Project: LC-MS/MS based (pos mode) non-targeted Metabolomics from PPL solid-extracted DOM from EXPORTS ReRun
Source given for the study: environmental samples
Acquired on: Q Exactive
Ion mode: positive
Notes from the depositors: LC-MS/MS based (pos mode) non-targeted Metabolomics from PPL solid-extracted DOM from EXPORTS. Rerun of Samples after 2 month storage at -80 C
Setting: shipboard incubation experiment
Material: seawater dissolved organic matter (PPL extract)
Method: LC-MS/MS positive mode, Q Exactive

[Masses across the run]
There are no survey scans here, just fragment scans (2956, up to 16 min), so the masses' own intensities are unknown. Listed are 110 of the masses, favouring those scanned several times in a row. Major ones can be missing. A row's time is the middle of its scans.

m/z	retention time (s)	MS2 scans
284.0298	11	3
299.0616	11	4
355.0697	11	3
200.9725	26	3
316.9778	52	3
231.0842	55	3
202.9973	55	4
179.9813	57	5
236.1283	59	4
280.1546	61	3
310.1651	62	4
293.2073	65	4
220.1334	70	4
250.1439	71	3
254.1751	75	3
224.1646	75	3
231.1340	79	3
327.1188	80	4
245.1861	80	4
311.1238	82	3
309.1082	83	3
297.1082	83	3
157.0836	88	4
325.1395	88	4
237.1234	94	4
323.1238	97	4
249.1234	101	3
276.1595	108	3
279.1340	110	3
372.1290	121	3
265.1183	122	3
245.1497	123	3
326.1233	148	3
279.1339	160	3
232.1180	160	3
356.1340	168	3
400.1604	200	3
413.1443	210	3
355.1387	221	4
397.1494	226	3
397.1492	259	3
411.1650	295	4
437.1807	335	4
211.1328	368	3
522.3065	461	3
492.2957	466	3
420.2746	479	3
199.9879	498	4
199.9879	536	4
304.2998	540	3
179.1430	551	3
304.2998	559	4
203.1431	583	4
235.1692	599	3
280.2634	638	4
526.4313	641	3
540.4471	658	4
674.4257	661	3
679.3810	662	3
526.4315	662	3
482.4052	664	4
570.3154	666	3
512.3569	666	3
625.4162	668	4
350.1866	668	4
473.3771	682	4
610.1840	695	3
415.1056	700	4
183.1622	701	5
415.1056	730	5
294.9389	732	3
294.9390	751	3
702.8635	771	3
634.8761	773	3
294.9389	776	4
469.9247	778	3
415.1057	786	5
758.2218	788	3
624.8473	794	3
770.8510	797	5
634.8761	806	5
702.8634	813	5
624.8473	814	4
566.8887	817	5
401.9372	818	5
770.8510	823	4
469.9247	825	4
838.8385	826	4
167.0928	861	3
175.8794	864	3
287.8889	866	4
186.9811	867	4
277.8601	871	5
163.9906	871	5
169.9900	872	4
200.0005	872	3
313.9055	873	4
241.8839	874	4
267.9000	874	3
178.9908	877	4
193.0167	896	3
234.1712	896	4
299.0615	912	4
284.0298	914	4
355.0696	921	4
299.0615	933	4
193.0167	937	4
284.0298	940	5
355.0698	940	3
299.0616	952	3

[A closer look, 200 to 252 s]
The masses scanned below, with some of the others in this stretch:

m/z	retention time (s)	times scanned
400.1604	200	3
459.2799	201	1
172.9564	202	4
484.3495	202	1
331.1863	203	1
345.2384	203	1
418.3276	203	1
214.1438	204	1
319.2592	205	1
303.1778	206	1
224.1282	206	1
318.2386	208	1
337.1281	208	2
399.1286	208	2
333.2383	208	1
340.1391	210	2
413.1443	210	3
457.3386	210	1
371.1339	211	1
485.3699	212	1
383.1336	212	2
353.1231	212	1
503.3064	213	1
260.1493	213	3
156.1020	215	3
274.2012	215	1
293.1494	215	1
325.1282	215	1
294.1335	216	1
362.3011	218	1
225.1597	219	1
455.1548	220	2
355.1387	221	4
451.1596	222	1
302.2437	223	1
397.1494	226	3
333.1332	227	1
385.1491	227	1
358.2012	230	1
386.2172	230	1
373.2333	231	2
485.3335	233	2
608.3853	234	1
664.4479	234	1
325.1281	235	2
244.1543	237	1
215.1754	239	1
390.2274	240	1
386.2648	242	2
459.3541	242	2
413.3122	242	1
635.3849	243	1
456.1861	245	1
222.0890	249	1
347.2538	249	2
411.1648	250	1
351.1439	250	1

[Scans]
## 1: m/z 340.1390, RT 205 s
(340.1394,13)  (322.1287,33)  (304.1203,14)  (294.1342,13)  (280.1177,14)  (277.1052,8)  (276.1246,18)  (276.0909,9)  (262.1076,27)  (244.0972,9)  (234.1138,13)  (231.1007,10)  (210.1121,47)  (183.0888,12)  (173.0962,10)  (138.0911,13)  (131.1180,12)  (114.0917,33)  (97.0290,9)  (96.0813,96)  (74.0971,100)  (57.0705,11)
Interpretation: Ion C16H22NO7+, likely [M+H]+ of C16H21NO7; structure open. Confidence 0.84.
Peak formulas, by exact mass:
340.1394 C16H22NO7+ (precursor)
322.1287 C16H20NO6+ (H2O lost)
294.1342 C15H20NO5+ (CH2O2 lost)
276.1246 C15H18NO4+ (CH2O2 + H2O lost)
262.1076 C14H16NO4+ (C2H6O3 lost)
244.0972 C14H14NO3+
234.1138 C13H16NO3+
210.1121 C11H16NO3+
183.0888 C9H13NO3+•
173.0962 C12H13O+
138.0911 C8H12NO+
114.0917 C6H12NO+
97.0290 C5H5O2+
96.0813 C6H10N+
74.0971 C4H12N+
57.0705 C4H9+

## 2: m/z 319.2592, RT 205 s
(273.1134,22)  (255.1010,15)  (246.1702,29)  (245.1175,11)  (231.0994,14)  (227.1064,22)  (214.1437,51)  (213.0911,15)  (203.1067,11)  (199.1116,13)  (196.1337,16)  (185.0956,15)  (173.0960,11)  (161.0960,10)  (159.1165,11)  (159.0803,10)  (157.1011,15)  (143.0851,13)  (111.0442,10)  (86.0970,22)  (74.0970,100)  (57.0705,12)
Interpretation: Tentative composition C16H35N2O4+. Confidence 0.67.
Peak formulas, by exact mass:
246.1702 C12H24NO4+ (C4H11N lost)
173.0960 C12H13O+
161.0960 C11H13O+
159.1165 C12H15+
159.0803 C11H11O+
157.1011 C12H13+
143.0851 C11H11+
111.0442 C6H7O2+
86.0970 C5H12N+
74.0970 C4H12N+
57.0705 C4H9+

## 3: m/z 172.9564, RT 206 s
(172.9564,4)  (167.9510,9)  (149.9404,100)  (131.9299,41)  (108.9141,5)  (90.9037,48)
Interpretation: Reads as inorganic or metal-containing ion. Confidence 0.80.

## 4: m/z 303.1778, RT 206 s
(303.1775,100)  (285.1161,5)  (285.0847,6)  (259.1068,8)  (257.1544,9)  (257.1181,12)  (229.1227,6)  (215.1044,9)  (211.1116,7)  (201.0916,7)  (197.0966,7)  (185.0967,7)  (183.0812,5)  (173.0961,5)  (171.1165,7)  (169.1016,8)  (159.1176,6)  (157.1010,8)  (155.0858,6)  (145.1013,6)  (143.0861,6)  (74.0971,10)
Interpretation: Probably not a sample metabolite as such: calcium adduct ion, CaC13H31N2OS+. Confidence 0.52.

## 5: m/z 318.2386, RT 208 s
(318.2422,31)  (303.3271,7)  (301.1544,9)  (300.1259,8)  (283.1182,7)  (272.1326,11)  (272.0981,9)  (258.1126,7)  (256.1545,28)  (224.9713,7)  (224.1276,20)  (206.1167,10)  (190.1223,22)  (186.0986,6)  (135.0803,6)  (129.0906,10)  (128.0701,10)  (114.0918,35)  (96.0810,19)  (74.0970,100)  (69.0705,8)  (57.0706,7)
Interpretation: Ranked ion formulas (unconfirmed): C15H32N3O4+, score 0.10. Fragments with one fitting formula: 114.0918 C6H12NO+, 96.0810 C6H10N+, 74.0970 C4H12N+, 69.0705 C5H9+, 57.0706 C4H9+.

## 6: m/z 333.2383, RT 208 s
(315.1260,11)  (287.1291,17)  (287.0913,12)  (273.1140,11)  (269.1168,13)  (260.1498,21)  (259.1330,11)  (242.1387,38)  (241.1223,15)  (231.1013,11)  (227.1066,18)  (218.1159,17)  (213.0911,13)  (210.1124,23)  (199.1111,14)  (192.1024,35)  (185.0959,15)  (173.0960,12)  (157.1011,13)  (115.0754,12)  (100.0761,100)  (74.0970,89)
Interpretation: Tentative composition C16H33N2O5+. Confidence 0.67.
Peak formulas, by exact mass:
260.1498 C12H22NO5+ (C4H11N lost)
173.0960 C12H13O+
157.1011 C12H13+
115.0754 C6H11O2+
100.0761 C5H10NO+
74.0970 C4H12N+

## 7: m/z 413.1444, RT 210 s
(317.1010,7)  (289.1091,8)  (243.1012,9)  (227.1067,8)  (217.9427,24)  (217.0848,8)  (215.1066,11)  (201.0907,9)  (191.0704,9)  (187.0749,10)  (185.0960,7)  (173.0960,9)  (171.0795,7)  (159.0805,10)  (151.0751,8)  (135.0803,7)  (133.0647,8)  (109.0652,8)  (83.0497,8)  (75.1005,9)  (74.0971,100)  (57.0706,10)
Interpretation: Tentative composition C19H25O10+. Much of the strong signal is not assigned to this ion.

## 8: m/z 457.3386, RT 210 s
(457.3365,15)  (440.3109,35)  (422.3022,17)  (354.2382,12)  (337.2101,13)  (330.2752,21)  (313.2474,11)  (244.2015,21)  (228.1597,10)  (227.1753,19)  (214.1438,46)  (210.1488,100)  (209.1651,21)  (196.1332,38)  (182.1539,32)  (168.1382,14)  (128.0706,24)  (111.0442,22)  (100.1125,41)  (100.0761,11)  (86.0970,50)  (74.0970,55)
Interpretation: Ion C23H45N4O5+, likely [M+H]+ of C23H44N4O5; structure open. Confidence 0.86.
Peak formulas, by exact mass:
457.3365 C23H45N4O5+ (precursor)
422.3022 C23H40N3O4+ (H2O + NH3 lost)
330.2752 C17H36N3O3+
228.1597 C12H22NO3+
227.1753 C12H23N2O2+
214.1438 C11H20NO3+
210.1488 C12H20NO2+
209.1651 C12H21N2O+
196.1332 C11H18NO2+
182.1539 C11H20NO+
168.1382 C10H18NO+
128.0706 C6H10NO2+
111.0442 C6H7O2+
100.1125 C6H14N+
100.0761 C5H10NO+
86.0970 C5H12N+
74.0970 C4H12N+

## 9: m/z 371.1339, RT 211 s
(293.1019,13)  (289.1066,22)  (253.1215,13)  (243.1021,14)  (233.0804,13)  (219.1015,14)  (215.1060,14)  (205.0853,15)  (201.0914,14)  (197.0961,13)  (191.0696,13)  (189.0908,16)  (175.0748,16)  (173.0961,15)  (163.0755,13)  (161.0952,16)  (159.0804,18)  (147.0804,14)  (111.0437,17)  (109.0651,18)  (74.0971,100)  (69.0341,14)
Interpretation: Tentative composition C17H23O9+. Confidence 0.81.
Peak formulas, by exact mass:
293.1019 C15H17O6+ (C2H6O3 lost)
243.1021 C15H15O3+
219.1015 C13H15O3+
201.0914 C13H13O2+
197.0961 C14H13O+
189.0908 C12H13O2+
173.0961 C12H13O+
163.0755 C10H11O2+
159.0804 C11H11O+
147.0804 C10H11O+
111.0437 C6H7O2+
109.0651 C7H9O+
69.0341 C4H5O+

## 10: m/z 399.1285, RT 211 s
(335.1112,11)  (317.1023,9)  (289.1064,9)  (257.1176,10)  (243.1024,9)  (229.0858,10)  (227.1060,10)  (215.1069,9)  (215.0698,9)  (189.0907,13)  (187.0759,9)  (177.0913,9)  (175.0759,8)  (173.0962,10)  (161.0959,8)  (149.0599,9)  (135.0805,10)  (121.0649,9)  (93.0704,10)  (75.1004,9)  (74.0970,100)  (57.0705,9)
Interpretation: Ion formula C18H23O10+; adduct and structure open. This scan alone may not settle the call. Much of the strong signal is not assigned to this ion.

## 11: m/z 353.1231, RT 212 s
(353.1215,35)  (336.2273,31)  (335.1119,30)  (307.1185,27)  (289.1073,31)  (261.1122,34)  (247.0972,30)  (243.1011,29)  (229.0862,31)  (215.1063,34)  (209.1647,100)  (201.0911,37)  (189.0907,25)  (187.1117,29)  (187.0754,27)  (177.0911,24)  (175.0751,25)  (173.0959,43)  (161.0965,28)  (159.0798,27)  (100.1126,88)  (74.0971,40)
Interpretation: Ion C17H21O8+, likely [M+H]+ of C17H20O8; structure open. Confidence 0.81.
Peak formulas, by exact mass:
353.1215 C17H21O8+ (precursor)
307.1185 C16H19O6+ (CH2O2 lost)
289.1073 C16H17O5+ (CH2O2 + H2O lost)
261.1122 C15H17O4+ (C2H4O4 lost)
247.0972 C14H15O4+
229.0862 C14H13O3+
215.1063 C14H15O2+
201.0911 C13H13O2+
189.0907 C12H13O2+
187.1117 C13H15O+
187.0754 C12H11O2+
177.0911 C11H13O2+
175.0751 C11H11O2+
173.0959 C12H13O+
161.0965 C11H13O+

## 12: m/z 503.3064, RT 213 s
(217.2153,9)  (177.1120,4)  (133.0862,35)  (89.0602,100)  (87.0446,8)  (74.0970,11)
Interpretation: Likely undecaethylene glycol, OCCOCCOCCOCCOCCOCCOCCOCCOCCOCCOCCO (C22H46O12, [M+H]+). Confidence 0.85. Class: Organooxygen compounds.
Possible structures for C22H46O12 [M+H]+ (probability):
undecaethylene glycol, OCCOCCOCCOCCOCCOCCOCCOCCOCCOCCOCCO, p=0.85
not listed, p=0.15
Peak formulas, by exact mass:
177.1120 C8H17O4+
133.0862 C6H13O3+
89.0602 C4H9O2+
87.0446 C4H7O2+

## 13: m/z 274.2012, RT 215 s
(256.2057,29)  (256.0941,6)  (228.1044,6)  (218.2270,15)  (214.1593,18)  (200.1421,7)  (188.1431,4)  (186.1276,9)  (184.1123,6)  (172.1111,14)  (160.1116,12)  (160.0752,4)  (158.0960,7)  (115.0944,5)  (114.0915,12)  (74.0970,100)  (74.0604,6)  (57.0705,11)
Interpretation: Ion formula C14H28NO4+; adduct and structure open. This scan alone may not settle the call. Confidence 0.98.
Peak formulas, by exact mass:
188.1431 C13H18N+
186.1276 C13H16N+
160.1116 C11H14N+
158.0960 C11H12N+
114.0915 C6H12NO+
74.0970 C4H12N+
74.0604 C3H8NO+
57.0705 C4H9+

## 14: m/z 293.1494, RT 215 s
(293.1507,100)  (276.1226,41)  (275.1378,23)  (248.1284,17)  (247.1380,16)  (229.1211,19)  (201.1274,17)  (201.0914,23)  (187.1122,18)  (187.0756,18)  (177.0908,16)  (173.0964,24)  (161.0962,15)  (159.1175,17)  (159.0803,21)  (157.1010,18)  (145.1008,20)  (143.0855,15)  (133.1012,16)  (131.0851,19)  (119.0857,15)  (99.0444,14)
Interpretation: Tentative composition C15H21N2O4+. This scan alone may not settle the call. Confidence 0.77.
Peak formulas, by exact mass:
293.1507 C15H21N2O4+ (precursor)
248.1284 C14H18NO3+ (CH3NO lost)
201.1274 C14H17O+ (CH4N2O3 lost)
201.0914 C13H13O2+ (C2H8N2O2 lost)
187.1122 C13H15O+
187.0756 C12H11O2+
177.0908 C11H13O2+
173.0964 C12H13O+
161.0962 C11H13O+
159.1175 C12H15+
159.0803 C11H11O+
157.1010 C12H13+
145.1008 C11H13+
143.0855 C11H11+
133.1012 C10H13+
131.0851 C10H11+
119.0857 C9H11+
99.0444 C5H7O2+

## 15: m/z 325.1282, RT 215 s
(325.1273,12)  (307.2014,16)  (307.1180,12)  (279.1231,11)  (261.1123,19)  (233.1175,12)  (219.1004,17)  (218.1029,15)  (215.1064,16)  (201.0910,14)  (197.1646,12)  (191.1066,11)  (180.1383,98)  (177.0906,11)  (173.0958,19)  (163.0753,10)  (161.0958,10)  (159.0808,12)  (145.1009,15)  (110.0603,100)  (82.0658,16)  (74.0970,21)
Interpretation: Ion C16H21O7+, likely [M+H]+ of C16H20O7; structure open. Much of the strong signal is not assigned to this ion.

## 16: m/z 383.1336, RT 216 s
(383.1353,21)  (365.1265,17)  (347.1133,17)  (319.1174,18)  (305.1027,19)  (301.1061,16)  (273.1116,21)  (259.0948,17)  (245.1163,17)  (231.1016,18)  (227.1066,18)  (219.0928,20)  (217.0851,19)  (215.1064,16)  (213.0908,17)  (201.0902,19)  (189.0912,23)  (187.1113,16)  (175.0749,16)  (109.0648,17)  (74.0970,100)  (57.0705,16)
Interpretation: Ion C18H23O9+, likely [M+H]+ of C18H22O9; structure open. Confidence 0.94.
Peak formulas, by exact mass:
383.1353 C18H23O9+ (precursor)
347.1133 C18H19O7+ (2 H2O lost)
319.1174 C17H19O6+ (CH2O2 + H2O lost)
305.1027 C16H17O6+ (C2H6O3 lost)
231.1016 C14H15O3+
227.1066 C15H15O2+
215.1064 C14H15O2+
213.0908 C14H13O2+
189.0912 C12H13O2+
175.0749 C11H11O2+
109.0648 C7H9O+
57.0705 C4H9+

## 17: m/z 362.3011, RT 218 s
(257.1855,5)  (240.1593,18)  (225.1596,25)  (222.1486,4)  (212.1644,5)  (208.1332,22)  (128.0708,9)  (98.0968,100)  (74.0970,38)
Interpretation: Ranked ion formulas (unconfirmed): C18H40N3O4+, score 0.34. Fragments with one fitting formula: 128.0708 C6H10NO2+, 98.0968 C6H12N+, 74.0970 C4H12N+.

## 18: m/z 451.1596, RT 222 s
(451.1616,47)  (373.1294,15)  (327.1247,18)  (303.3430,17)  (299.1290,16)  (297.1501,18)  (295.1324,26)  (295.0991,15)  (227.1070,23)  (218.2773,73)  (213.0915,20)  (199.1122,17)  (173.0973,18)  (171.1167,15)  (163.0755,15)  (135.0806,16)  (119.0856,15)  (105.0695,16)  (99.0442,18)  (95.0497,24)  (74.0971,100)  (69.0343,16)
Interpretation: Tentative composition C22H27O10+. Confidence 0.57.
Peak formulas, by exact mass:
451.1616 C22H27O10+ (precursor)
373.1294 C20H21O7+ (C2H6O3 lost)
327.1247 C19H19O5+
299.1290 C18H19O4+
297.1501 C19H21O3+
227.1070 C15H15O2+
213.0915 C14H13O2+
199.1122 C14H15O+
173.0973 C12H13O+
171.1167 C13H15+
163.0755 C10H11O2+
135.0806 C9H11O+
119.0856 C9H11+
105.0695 C8H9+
99.0442 C5H7O2+
95.0497 C6H7O+
69.0343 C4H5O+

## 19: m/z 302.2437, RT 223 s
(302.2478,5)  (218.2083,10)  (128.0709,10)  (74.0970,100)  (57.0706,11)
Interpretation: Ranked ion formulas (unconfirmed): C15H32N3O3+, score 0.83. Top candidate: [M+H]+ of C15H31N3O3. Under C15H32N3O3+: fragment formulas: 128.0709 C6H10NO2+, 74.0970 C4H12N+, 57.0706 C4H9+.

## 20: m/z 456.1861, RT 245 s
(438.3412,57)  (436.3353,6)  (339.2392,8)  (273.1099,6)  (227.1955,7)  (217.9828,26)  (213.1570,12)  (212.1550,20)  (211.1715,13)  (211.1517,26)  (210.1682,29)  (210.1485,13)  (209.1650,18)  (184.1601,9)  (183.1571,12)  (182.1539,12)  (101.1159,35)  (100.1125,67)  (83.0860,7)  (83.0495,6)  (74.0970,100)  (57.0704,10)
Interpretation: Fragments with one fitting formula: 100.1125 C6H14N+, 83.0860 C6H11+, 83.0495 C5H7O+, 74.0970 C4H12N+, 57.0704 C4H9+.

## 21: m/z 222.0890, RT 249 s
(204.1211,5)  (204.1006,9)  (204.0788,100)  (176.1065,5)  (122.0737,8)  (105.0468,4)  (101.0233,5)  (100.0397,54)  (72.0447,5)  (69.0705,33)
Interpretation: Ion C9H17ClNO3+, likely [M+H]+ of C9H16ClNO3; structure open. Confidence 0.93. Class: Fatty Acyls.
Possible structures for C9H16ClNO3 [M+H]+ (probability):
O=C(O)CCC(=O)NCCCCCCl (in silico), p=0.21
not listed, p=0.79
Peak formulas, by exact mass:
204.0788 C9H15ClNO2+ (H2O lost)
122.0737 C5H13ClN+
105.0468 C5H10Cl+
101.0233 C4H5O3+
100.0397 C4H6NO2+
72.0447 C3H6NO+
69.0705 C5H9+

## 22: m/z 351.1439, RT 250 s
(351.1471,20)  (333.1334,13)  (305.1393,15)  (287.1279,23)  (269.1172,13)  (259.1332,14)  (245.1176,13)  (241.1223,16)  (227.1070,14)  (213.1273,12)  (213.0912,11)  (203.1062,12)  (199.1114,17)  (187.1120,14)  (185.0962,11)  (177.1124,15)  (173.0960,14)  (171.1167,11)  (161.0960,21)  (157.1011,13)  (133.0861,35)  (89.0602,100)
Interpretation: Ion C18H23O7+, likely [M+H]+ of C18H22O7; structure open. Confidence 0.98.
Peak formulas, by exact mass:
351.1471 C18H23O7+ (precursor)
333.1334 C18H21O6+ (H2O lost)
305.1393 C17H21O5+ (CH2O2 lost)
287.1279 C17H19O4+ (CH2O2 + H2O lost)
269.1172 C17H17O3+
259.1332 C16H19O3+ (C2H4O4 lost)
245.1176 C15H17O3+
241.1223 C16H17O2+
227.1070 C15H15O2+
213.1273 C15H17O+
213.0912 C14H13O2+
203.1062 C13H15O2+
199.1114 C14H15O+
187.1120 C13H15O+
185.0962 C13H13O+
177.1124 C8H17O4+
173.0960 C12H13O+
171.1167 C13H15+
161.0960 C11H13O+
157.1011 C12H13+
133.0861 C6H13O3+
89.0602 C4H9O2+

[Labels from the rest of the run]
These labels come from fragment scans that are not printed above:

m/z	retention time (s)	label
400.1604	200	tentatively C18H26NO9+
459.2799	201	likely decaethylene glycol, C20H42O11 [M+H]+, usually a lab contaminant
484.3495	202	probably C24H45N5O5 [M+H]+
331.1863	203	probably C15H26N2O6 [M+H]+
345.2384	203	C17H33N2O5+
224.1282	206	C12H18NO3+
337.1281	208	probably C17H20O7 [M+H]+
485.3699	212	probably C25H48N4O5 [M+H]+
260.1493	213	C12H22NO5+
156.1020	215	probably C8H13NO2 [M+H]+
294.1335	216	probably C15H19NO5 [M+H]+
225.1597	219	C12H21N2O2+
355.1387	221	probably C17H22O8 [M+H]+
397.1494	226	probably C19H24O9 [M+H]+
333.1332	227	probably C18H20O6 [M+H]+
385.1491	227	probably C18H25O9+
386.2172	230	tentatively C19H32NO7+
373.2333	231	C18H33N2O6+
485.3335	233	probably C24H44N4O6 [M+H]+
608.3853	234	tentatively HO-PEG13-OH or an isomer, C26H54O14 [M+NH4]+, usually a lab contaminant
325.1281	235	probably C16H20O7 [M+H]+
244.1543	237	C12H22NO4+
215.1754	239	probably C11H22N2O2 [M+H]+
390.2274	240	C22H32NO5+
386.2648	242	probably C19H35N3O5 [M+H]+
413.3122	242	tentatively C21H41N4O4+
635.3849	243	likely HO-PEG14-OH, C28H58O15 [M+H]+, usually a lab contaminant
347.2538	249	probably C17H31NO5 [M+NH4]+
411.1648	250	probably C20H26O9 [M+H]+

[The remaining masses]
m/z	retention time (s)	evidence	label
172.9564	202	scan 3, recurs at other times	probably an inorganic or metal-containing ion (perhaps background, or a peak's tail)
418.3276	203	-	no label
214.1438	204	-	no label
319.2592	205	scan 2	tentatively C16H35N2O4+
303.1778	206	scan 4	probably a calcium adduct ion
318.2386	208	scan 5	no label
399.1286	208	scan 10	probably C18H23O10+ (the spectrum may be mixed)
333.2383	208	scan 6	tentatively C16H33N2O5+
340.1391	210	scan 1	probably C16H21NO7 [M+H]+
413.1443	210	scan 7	tentatively C19H25O10+ (the spectrum may be mixed)
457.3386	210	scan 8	probably C23H44N4O5 [M+H]+
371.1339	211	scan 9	tentatively C17H23O9+
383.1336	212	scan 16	probably C18H22O9 [M+H]+
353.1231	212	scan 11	probably C17H20O8 [M+H]+
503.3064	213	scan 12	likely undecaethylene glycol, C22H46O12 [M+H]+, usually a lab contaminant
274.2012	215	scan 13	probably C14H28NO4+
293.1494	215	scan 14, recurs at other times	tentatively C15H21N2O4+ (perhaps background, or a peak's tail)
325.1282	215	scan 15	probably C16H20O7 [M+H]+ (the spectrum may be mixed)
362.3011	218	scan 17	no label
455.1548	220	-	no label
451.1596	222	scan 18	tentatively C22H27O10+
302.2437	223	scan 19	no label
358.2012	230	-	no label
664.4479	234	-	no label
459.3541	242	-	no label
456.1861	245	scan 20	no label
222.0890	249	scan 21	probably C9H16ClNO3 [M+H]+
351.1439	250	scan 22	probably C18H22O7 [M+H]+